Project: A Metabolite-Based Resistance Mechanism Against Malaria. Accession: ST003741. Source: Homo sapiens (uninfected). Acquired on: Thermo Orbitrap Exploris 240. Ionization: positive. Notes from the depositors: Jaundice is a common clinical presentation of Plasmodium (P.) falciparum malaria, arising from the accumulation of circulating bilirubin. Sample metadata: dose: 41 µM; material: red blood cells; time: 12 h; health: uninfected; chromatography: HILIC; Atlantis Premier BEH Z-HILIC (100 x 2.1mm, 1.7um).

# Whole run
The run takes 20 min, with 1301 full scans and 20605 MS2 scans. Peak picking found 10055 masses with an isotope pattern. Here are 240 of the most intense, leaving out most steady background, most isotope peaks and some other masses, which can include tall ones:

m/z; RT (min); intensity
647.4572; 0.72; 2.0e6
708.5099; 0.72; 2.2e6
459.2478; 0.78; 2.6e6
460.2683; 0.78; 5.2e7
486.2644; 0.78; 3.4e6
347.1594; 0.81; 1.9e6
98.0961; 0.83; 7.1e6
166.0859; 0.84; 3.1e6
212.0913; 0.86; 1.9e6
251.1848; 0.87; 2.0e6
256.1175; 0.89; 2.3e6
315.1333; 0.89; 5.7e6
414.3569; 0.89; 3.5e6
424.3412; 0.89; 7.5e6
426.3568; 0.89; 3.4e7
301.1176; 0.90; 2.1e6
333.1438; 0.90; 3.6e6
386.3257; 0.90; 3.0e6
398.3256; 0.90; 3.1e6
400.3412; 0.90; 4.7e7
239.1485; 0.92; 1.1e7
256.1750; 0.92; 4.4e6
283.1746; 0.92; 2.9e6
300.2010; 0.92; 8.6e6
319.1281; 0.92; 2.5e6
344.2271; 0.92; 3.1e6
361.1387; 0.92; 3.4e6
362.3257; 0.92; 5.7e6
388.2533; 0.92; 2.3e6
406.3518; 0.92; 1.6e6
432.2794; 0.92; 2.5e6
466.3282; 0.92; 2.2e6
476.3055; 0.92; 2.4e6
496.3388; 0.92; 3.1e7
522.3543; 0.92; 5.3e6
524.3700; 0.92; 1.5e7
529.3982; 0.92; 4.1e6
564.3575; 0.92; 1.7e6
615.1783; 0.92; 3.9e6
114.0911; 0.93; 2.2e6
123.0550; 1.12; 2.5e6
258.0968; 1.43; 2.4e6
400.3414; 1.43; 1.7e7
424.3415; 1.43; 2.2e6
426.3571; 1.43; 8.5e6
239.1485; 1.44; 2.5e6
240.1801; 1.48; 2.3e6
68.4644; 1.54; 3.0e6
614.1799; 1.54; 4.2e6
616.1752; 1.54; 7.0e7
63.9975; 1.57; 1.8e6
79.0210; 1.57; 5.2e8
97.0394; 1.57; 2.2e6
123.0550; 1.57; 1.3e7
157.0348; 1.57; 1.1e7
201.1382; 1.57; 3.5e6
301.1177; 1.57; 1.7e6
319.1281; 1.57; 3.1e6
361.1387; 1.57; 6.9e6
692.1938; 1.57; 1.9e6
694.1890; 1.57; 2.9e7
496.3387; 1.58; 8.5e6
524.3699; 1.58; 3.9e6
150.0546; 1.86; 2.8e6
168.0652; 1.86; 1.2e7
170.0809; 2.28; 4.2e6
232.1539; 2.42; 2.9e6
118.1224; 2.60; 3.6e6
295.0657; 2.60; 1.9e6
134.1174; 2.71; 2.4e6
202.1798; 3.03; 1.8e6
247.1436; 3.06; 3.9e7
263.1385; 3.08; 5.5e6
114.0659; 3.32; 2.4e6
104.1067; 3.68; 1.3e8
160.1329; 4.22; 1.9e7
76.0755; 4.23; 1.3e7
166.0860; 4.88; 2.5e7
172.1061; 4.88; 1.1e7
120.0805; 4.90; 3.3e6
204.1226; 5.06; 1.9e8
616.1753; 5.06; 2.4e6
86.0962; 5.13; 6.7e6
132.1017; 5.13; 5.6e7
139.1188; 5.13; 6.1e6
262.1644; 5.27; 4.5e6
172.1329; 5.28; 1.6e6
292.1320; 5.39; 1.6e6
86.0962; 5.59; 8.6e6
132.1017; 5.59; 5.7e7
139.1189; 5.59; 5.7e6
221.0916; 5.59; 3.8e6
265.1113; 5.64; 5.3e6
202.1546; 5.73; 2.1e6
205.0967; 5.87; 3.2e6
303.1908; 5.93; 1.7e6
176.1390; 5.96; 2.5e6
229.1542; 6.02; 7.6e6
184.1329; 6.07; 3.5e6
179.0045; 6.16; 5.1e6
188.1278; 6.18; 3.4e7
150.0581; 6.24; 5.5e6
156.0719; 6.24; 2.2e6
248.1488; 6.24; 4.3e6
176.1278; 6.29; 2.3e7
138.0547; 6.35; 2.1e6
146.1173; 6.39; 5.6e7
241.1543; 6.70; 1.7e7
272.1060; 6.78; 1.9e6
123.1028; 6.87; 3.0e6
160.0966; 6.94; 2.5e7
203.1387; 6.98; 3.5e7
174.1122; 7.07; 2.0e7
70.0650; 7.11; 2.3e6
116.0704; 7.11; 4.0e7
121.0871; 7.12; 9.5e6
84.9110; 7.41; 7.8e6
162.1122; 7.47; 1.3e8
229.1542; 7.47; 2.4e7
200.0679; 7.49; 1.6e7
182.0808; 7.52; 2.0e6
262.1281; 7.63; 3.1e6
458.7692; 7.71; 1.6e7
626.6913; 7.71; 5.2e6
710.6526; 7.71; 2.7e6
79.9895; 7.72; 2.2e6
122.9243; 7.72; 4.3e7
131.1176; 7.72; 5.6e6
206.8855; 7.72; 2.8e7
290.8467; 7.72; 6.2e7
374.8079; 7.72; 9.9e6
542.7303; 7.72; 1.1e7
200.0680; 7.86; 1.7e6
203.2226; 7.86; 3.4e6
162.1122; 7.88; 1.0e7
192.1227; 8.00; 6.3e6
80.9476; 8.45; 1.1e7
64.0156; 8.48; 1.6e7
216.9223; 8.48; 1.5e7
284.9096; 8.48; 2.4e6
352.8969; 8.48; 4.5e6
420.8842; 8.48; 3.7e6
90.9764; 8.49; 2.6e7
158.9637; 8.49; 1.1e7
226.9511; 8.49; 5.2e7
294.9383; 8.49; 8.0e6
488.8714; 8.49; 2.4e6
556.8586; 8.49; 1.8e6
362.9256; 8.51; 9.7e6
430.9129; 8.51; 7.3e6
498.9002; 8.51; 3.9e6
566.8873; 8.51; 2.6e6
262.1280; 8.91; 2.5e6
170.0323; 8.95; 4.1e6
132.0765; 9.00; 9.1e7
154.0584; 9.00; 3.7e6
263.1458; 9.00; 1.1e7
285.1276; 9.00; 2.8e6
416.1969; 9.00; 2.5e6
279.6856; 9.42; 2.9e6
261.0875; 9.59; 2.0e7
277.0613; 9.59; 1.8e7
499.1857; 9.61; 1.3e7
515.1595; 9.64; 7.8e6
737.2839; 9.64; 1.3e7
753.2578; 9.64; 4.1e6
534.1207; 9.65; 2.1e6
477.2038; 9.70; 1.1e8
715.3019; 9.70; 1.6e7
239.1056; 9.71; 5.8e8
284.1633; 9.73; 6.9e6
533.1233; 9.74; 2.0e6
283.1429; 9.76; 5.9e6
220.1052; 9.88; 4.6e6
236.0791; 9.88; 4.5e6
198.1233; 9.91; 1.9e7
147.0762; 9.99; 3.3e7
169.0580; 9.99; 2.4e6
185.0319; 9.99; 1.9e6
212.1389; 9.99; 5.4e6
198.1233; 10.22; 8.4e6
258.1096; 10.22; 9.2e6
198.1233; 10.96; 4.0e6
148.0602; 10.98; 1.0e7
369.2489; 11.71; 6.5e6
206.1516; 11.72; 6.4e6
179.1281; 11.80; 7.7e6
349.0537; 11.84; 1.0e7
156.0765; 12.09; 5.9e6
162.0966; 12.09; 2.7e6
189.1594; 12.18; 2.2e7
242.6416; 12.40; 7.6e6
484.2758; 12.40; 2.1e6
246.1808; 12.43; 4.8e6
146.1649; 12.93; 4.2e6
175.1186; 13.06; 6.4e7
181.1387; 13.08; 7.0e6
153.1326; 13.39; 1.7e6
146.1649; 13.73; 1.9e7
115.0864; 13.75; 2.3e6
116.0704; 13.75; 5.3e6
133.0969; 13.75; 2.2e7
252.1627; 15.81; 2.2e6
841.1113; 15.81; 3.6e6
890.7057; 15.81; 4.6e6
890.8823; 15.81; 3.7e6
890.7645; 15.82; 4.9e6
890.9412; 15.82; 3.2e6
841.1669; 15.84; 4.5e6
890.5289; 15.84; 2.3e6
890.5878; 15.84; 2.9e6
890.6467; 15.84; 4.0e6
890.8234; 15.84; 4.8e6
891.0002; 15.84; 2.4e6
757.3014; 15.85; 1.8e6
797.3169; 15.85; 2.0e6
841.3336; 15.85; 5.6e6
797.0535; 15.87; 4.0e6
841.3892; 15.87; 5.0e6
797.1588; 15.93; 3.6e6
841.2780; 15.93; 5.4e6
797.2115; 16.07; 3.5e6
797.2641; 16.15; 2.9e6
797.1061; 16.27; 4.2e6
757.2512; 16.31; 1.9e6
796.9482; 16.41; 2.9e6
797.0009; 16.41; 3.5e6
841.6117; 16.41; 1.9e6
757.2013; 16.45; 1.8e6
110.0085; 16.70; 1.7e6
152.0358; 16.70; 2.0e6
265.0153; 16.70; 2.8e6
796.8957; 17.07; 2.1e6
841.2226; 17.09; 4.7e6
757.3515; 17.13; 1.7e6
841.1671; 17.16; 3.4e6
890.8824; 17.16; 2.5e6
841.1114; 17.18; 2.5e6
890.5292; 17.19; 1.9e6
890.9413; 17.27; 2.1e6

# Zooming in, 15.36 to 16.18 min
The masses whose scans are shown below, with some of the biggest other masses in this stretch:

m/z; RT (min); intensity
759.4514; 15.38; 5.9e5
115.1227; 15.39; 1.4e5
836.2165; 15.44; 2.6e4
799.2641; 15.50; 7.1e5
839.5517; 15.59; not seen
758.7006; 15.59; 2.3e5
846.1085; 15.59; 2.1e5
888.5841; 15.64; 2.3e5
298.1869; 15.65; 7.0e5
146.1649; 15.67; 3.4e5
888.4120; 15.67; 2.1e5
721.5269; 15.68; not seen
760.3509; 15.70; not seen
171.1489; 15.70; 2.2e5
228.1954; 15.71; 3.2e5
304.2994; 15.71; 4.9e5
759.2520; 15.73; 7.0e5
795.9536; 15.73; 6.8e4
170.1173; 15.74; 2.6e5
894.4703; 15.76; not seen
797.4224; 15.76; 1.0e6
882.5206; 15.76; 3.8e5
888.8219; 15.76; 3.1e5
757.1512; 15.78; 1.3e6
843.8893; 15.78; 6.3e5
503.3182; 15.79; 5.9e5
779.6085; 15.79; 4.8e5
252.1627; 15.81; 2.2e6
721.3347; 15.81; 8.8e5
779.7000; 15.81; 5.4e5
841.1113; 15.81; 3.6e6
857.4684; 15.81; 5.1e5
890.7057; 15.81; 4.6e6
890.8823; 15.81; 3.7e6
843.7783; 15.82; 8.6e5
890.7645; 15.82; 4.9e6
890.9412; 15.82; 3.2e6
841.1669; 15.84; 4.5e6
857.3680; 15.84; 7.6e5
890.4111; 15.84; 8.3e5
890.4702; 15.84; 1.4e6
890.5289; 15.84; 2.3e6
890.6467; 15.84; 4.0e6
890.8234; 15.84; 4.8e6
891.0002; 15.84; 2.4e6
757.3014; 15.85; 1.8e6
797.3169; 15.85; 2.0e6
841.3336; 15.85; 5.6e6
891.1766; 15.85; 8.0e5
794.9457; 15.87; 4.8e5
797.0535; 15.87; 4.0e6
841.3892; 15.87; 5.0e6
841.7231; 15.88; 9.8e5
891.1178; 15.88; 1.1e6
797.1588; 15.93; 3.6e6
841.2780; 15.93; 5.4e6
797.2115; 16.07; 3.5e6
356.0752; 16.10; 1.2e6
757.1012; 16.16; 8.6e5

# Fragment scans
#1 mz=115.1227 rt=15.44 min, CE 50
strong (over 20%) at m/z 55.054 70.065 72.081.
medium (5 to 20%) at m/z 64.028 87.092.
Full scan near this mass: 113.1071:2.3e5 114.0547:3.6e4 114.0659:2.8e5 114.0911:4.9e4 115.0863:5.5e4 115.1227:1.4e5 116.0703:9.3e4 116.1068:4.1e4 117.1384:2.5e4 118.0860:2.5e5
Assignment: C6H15N2+; most likely C6H14N2 as [M+H]+. No structure assigned. Confidence 0.73.
Fragment ions: m/z 55.054 C4H7+ (loss of C2H8N2) | m/z 70.065 C4H8N+ (loss of C2H7N) | m/z 72.081 C4H10N+ (loss of C2H5N) | m/z 87.092 C4H11N2+ (loss of C2H4)
Ranked candidates for C6H14N2 [M+H]+: 5% 2,4,5-trimethylimidazolidine, CC1NC(C)C(C)N1 | 4% 2-methyl-1,3-diazepane, CC1NCCCCN1 | 4% N'-ethenylbutane-1,4-diamine, C=CNCCCCN | 3% 2-(aziridin-1-yl)-2-methylpropan-1-amine, CC(C)(CN)N1CC1 | 84% other

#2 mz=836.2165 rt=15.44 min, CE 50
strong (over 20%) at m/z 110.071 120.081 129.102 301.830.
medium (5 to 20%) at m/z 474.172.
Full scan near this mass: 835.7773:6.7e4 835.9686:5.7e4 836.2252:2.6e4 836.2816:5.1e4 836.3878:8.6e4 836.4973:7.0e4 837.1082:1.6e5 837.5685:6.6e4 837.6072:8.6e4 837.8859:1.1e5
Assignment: Low-mass fragments fit 129.102 C6H13N2O+, 110.071 C5H8N3+. No formula scored well. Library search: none.

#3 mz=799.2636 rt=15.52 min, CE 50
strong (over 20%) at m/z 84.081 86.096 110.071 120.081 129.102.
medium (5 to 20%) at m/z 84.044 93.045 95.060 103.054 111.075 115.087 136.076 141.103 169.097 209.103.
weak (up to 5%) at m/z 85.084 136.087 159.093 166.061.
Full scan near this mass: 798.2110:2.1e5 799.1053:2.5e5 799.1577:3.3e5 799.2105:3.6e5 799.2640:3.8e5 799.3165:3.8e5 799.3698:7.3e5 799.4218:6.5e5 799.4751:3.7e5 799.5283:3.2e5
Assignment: Low-mass fragments fit 169.097 C8H13N2O2+, 136.076 C8H10NO+, 129.102 C6H13N2O+, 120.081 C8H10N+, 115.087 C5H11N2O+, 110.071 C5H8N3+, 103.054 C8H7+, 95.060 C5H7N2+, 93.045 C5H5N2+, 86.096 C5H12N+, 84.081 C5H10N+, 84.044 C4H6NO+. No formula scored well. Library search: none. The spectrum may be mixed.

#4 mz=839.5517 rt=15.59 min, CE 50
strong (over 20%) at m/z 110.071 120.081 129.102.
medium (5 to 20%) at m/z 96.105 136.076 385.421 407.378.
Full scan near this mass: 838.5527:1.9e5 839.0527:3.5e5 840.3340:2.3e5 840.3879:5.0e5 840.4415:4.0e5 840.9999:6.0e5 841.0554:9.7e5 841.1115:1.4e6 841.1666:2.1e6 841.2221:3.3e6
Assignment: Low-mass fragments fit 136.076 C8H10NO+, 129.102 C6H13N2O+, 120.081 C8H10N+, 110.071 C5H8N3+. No formula scored well. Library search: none.

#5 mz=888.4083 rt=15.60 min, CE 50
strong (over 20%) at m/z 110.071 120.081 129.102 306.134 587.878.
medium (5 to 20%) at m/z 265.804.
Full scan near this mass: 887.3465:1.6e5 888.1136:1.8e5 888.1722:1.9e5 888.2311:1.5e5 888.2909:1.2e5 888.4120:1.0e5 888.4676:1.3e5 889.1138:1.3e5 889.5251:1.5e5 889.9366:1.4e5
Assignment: Low-mass fragments fit 129.102 C6H13N2O+, 110.071 C5H8N3+. No formula scored well. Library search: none. The spectrum may be mixed.

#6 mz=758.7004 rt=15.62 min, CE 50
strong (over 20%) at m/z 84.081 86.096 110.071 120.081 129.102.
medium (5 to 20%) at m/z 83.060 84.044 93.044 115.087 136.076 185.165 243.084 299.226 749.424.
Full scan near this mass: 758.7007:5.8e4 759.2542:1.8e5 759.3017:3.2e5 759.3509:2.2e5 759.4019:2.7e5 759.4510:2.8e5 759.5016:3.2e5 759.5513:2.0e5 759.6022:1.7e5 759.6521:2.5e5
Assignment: Low-mass fragments fit 129.102 C6H13N2O+, 120.081 C8H10N+, 110.071 C5H8N3+, 93.044 C5H5N2+, 86.096 C5H12N+, 84.081 C5H10N+, 84.044 C4H6NO+, 83.060 C4H7N2+. No formula scored well. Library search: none. The spectrum may be mixed.

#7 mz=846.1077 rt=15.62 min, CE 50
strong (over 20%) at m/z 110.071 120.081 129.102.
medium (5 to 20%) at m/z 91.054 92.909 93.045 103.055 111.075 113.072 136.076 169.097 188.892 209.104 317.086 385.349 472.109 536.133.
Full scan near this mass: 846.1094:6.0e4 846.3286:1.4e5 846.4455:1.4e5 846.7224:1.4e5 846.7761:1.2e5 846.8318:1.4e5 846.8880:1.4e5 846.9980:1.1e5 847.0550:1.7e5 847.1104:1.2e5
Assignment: Low-mass fragments fit 169.097 C8H13N2O2+, 136.076 C8H10NO+, 129.102 C6H13N2O+, 120.081 C8H10N+, 110.071 C5H8N3+, 103.055 C8H7+, 93.045 C5H5N2+, 91.054 C7H7+. No formula scored well. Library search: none. The spectrum may be mixed.

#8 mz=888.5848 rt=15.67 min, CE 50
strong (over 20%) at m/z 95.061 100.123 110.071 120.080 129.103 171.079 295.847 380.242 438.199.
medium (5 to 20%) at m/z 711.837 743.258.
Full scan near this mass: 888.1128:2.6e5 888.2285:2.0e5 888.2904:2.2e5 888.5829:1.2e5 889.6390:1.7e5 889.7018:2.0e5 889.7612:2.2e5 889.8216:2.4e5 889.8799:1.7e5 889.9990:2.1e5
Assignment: Low-mass fragments fit 129.103 C6H13N2O+, 120.080 C8H10N+, 110.071 C5H8N3+, 95.061 C5H7N2+. No formula scored well. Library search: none. The spectrum may be mixed.

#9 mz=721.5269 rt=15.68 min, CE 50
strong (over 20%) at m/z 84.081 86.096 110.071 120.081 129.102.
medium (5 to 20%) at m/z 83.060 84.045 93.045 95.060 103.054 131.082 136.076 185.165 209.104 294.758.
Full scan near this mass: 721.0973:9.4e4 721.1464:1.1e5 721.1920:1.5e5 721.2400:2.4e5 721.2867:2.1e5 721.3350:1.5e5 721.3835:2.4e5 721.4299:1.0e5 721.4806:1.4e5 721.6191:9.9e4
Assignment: Low-mass fragments fit 136.076 C8H10NO+, 131.082 C5H11N2O2+, 129.102 C6H13N2O+, 120.081 C8H10N+, 110.071 C5H8N3+, 103.054 C8H7+, 95.060 C5H7N2+, 93.045 C5H5N2+, 86.096 C5H12N+, 84.081 C5H10N+, 84.045 C4H6NO+, 83.060 C4H7N2+. No formula scored well. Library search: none.

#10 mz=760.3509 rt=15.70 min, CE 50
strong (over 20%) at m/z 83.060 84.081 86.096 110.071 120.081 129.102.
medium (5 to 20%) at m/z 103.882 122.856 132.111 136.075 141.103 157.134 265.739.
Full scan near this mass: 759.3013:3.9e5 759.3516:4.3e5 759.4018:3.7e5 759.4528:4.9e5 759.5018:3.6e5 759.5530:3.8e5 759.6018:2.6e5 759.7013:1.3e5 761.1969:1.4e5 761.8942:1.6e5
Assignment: Low-mass fragments fit 136.075 C8H10NO+, 129.102 C6H13N2O+, 110.071 C5H8N3+, 86.096 C5H12N+, 84.081 C5H10N+, 83.060 C4H7N2+. No formula scored well. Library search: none.

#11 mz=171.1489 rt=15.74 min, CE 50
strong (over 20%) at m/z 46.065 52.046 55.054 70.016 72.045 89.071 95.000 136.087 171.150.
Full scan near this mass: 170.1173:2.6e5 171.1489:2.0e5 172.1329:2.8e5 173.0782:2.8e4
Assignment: C9H19N2O+; most likely C9H18N2O as [M+H]+. No structure assigned. Confidence 0.97.
Fragment ions: m/z 46.065 C2H8N+ (loss of C7H11NO) | m/z 55.054 C4H7+ (loss of C5H12N2O) | m/z 72.045 C3H6NO+ (loss of C6H13N) | m/z 89.071 C3H9N2O+ (loss of C6H10) | m/z 171.150 C9H19N2O+ precursor
Ranked candidates for C9H18N2O [M+H]+: 30% 3-Cyclohexyl-1,1-dimethylurea, CN(C)C(=O)NC1CCCCC1 | 70% other

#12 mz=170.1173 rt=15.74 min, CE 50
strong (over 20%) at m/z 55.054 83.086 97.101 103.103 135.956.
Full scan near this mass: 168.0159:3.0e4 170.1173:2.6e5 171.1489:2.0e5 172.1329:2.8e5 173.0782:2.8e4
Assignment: Ion formula C9H16NO2+; adduct and structure open. Confidence 1.00.
Fragment ions: m/z 55.054 C4H7+ (loss of C5H9NO2) | m/z 83.086 C6H11+ (loss of C3H5NO2) | m/z 97.101 C7H13+ (loss of C2H3NO2)

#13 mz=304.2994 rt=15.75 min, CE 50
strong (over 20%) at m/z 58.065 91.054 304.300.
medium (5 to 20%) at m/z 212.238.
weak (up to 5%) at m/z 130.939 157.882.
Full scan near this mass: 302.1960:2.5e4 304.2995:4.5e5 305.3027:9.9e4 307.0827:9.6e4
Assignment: Benzododecinium, CCCCCCCCCCCC[N+](C)(C)Cc1ccccc1 or a close isomer (C21H38N, [M]+). Confidence 0.97. Class: Benzene and substituted derivatives.
Fragment ions: m/z 58.065 C3H8N+ | m/z 91.054 C7H7+ | m/z 212.238 C14H30N+ (loss of C7H8) | m/z 304.300 C21H38N+ precursor

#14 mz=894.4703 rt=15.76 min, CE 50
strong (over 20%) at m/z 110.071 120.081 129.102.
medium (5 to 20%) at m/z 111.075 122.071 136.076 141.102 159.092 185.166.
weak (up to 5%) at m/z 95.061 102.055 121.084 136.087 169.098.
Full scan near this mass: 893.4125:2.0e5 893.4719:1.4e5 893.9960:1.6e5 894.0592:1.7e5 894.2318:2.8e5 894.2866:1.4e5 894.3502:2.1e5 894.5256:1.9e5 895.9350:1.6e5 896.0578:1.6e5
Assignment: Low-mass fragments fit 159.092 C10H11N2+, 141.102 C7H13N2O+, 136.076 C8H10NO+, 129.102 C6H13N2O+, 122.071 C6H8N3+, 120.081 C8H10N+, 110.071 C5H8N3+. No formula scored well. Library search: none.

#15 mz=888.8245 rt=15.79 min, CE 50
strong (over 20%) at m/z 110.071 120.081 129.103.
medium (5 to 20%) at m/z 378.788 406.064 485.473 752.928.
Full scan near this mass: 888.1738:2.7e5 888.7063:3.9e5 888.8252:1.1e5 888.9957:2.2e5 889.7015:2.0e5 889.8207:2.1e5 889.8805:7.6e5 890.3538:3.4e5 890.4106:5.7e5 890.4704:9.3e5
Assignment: Low-mass fragments fit 120.081 C8H10N+, 110.071 C5H8N3+. No formula scored well. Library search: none. The spectrum may be mixed.

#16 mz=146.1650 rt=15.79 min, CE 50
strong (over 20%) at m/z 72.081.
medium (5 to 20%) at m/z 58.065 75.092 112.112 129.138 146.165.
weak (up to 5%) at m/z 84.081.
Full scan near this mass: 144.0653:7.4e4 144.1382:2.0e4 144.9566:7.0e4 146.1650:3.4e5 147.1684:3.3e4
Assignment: [M+H]+, C7H19N3, NCCCCNCCCN, spermidine [level 2].
Fragment ions: m/z 58.065 C3H8N+ (loss of C4H12N2) | m/z 72.081 C4H10N+ (*CCCCN) | m/z 75.092 C3H11N2+ (loss of C4H9N) | m/z 129.138 C7H17N2+ (loss of NH3) | m/z 146.165 C7H20N3+ precursor

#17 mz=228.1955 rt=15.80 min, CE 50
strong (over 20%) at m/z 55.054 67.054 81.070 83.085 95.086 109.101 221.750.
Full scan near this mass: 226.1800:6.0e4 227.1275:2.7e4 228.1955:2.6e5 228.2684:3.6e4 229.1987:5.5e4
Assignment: Ion formula C13H26NO2+; adduct and structure open. Confidence 1.00.
Fragment ions: m/z 55.054 C4H7+ (loss of C9H19NO2) | m/z 67.054 C5H7+ (loss of C8H19NO2) | m/z 81.070 C6H9+ (loss of C7H17NO2) | m/z 83.085 C6H11+ (loss of C7H15NO2) | m/z 95.086 C7H11+ (loss of C6H15NO2) | m/z 109.101 C8H13+ (loss of C5H13NO2)

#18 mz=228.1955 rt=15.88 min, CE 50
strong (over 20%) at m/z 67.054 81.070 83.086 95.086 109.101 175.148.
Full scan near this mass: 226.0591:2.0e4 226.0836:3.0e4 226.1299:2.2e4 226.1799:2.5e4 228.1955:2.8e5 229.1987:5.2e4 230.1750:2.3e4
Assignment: Ion formula C13H26NO2+; adduct and structure open. Confidence 1.00.
Fragment ions: m/z 67.054 C5H7+ (loss of C8H19NO2) | m/z 81.070 C6H9+ (loss of C7H17NO2) | m/z 83.086 C6H11+ (loss of C7H15NO2) | m/z 95.086 C7H11+ (loss of C6H15NO2) | m/z 109.101 C8H13+ (loss of C5H13NO2) | m/z 175.148 C13H19+ (loss of 2 H2O + NH3)

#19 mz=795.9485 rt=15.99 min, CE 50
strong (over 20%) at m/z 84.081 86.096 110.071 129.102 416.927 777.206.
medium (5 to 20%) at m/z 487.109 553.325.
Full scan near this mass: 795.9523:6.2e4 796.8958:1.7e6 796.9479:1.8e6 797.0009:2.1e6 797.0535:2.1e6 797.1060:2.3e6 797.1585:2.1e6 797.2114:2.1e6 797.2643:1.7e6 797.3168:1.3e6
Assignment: Low-mass fragments fit 129.102 C6H13N2O+, 110.071 C5H8N3+, 86.096 C5H12N+, 84.081 C5H10N+. No formula scored well. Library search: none. The spectrum may be mixed.

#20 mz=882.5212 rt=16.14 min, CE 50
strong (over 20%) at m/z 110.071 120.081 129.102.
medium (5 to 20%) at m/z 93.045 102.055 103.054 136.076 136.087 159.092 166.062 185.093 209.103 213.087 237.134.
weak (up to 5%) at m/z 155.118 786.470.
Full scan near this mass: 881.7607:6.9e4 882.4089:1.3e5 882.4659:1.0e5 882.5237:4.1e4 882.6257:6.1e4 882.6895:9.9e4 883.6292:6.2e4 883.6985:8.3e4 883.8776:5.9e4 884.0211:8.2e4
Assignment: Low-mass fragments fit 159.092 C10H11N2+, 136.076 C8H10NO+, 129.102 C6H13N2O+, 120.081 C8H10N+, 110.071 C5H8N3+, 103.054 C8H7+, 102.055 C4H8NO2+, 93.045 C5H5N2+. No formula scored well. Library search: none. The spectrum may be mixed.

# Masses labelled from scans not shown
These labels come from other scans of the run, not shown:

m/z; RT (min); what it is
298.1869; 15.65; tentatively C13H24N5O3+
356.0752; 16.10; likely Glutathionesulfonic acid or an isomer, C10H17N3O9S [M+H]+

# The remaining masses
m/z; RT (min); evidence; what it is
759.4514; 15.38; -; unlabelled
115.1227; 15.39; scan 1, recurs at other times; probably C6H14N2 [M+H]+ (perhaps background, or a peak's tail)
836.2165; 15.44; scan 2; unlabelled
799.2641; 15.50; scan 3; unlabelled
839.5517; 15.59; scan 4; unlabelled
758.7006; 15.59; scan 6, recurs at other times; unlabelled (perhaps background, or a peak's tail)
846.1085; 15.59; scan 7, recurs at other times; unlabelled (perhaps background, or a peak's tail)
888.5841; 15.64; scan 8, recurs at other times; unlabelled (perhaps background, or a peak's tail)
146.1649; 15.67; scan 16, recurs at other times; putatively spermidine, C7H19N3 [M+H]+ (perhaps background, or a peak's tail)
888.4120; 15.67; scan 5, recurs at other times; unlabelled (perhaps background, or a peak's tail)
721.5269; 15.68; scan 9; unlabelled
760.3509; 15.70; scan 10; unlabelled
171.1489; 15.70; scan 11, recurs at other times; probably C9H18N2O [M+H]+ (perhaps background, or a peak's tail)
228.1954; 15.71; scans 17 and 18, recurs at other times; C13H26NO2+ (perhaps background, or a peak's tail)
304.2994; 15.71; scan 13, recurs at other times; Benzododecinium or an isomer, C21H38N [M]+, usually a lab contaminant (perhaps background, or a peak's tail)
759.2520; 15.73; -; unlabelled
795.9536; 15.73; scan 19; unlabelled
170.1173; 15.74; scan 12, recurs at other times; C9H16NO2+ (perhaps background, or a peak's tail)
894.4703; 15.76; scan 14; unlabelled
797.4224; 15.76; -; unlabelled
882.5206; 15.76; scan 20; unlabelled
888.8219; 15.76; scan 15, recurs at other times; unlabelled (perhaps background, or a peak's tail)
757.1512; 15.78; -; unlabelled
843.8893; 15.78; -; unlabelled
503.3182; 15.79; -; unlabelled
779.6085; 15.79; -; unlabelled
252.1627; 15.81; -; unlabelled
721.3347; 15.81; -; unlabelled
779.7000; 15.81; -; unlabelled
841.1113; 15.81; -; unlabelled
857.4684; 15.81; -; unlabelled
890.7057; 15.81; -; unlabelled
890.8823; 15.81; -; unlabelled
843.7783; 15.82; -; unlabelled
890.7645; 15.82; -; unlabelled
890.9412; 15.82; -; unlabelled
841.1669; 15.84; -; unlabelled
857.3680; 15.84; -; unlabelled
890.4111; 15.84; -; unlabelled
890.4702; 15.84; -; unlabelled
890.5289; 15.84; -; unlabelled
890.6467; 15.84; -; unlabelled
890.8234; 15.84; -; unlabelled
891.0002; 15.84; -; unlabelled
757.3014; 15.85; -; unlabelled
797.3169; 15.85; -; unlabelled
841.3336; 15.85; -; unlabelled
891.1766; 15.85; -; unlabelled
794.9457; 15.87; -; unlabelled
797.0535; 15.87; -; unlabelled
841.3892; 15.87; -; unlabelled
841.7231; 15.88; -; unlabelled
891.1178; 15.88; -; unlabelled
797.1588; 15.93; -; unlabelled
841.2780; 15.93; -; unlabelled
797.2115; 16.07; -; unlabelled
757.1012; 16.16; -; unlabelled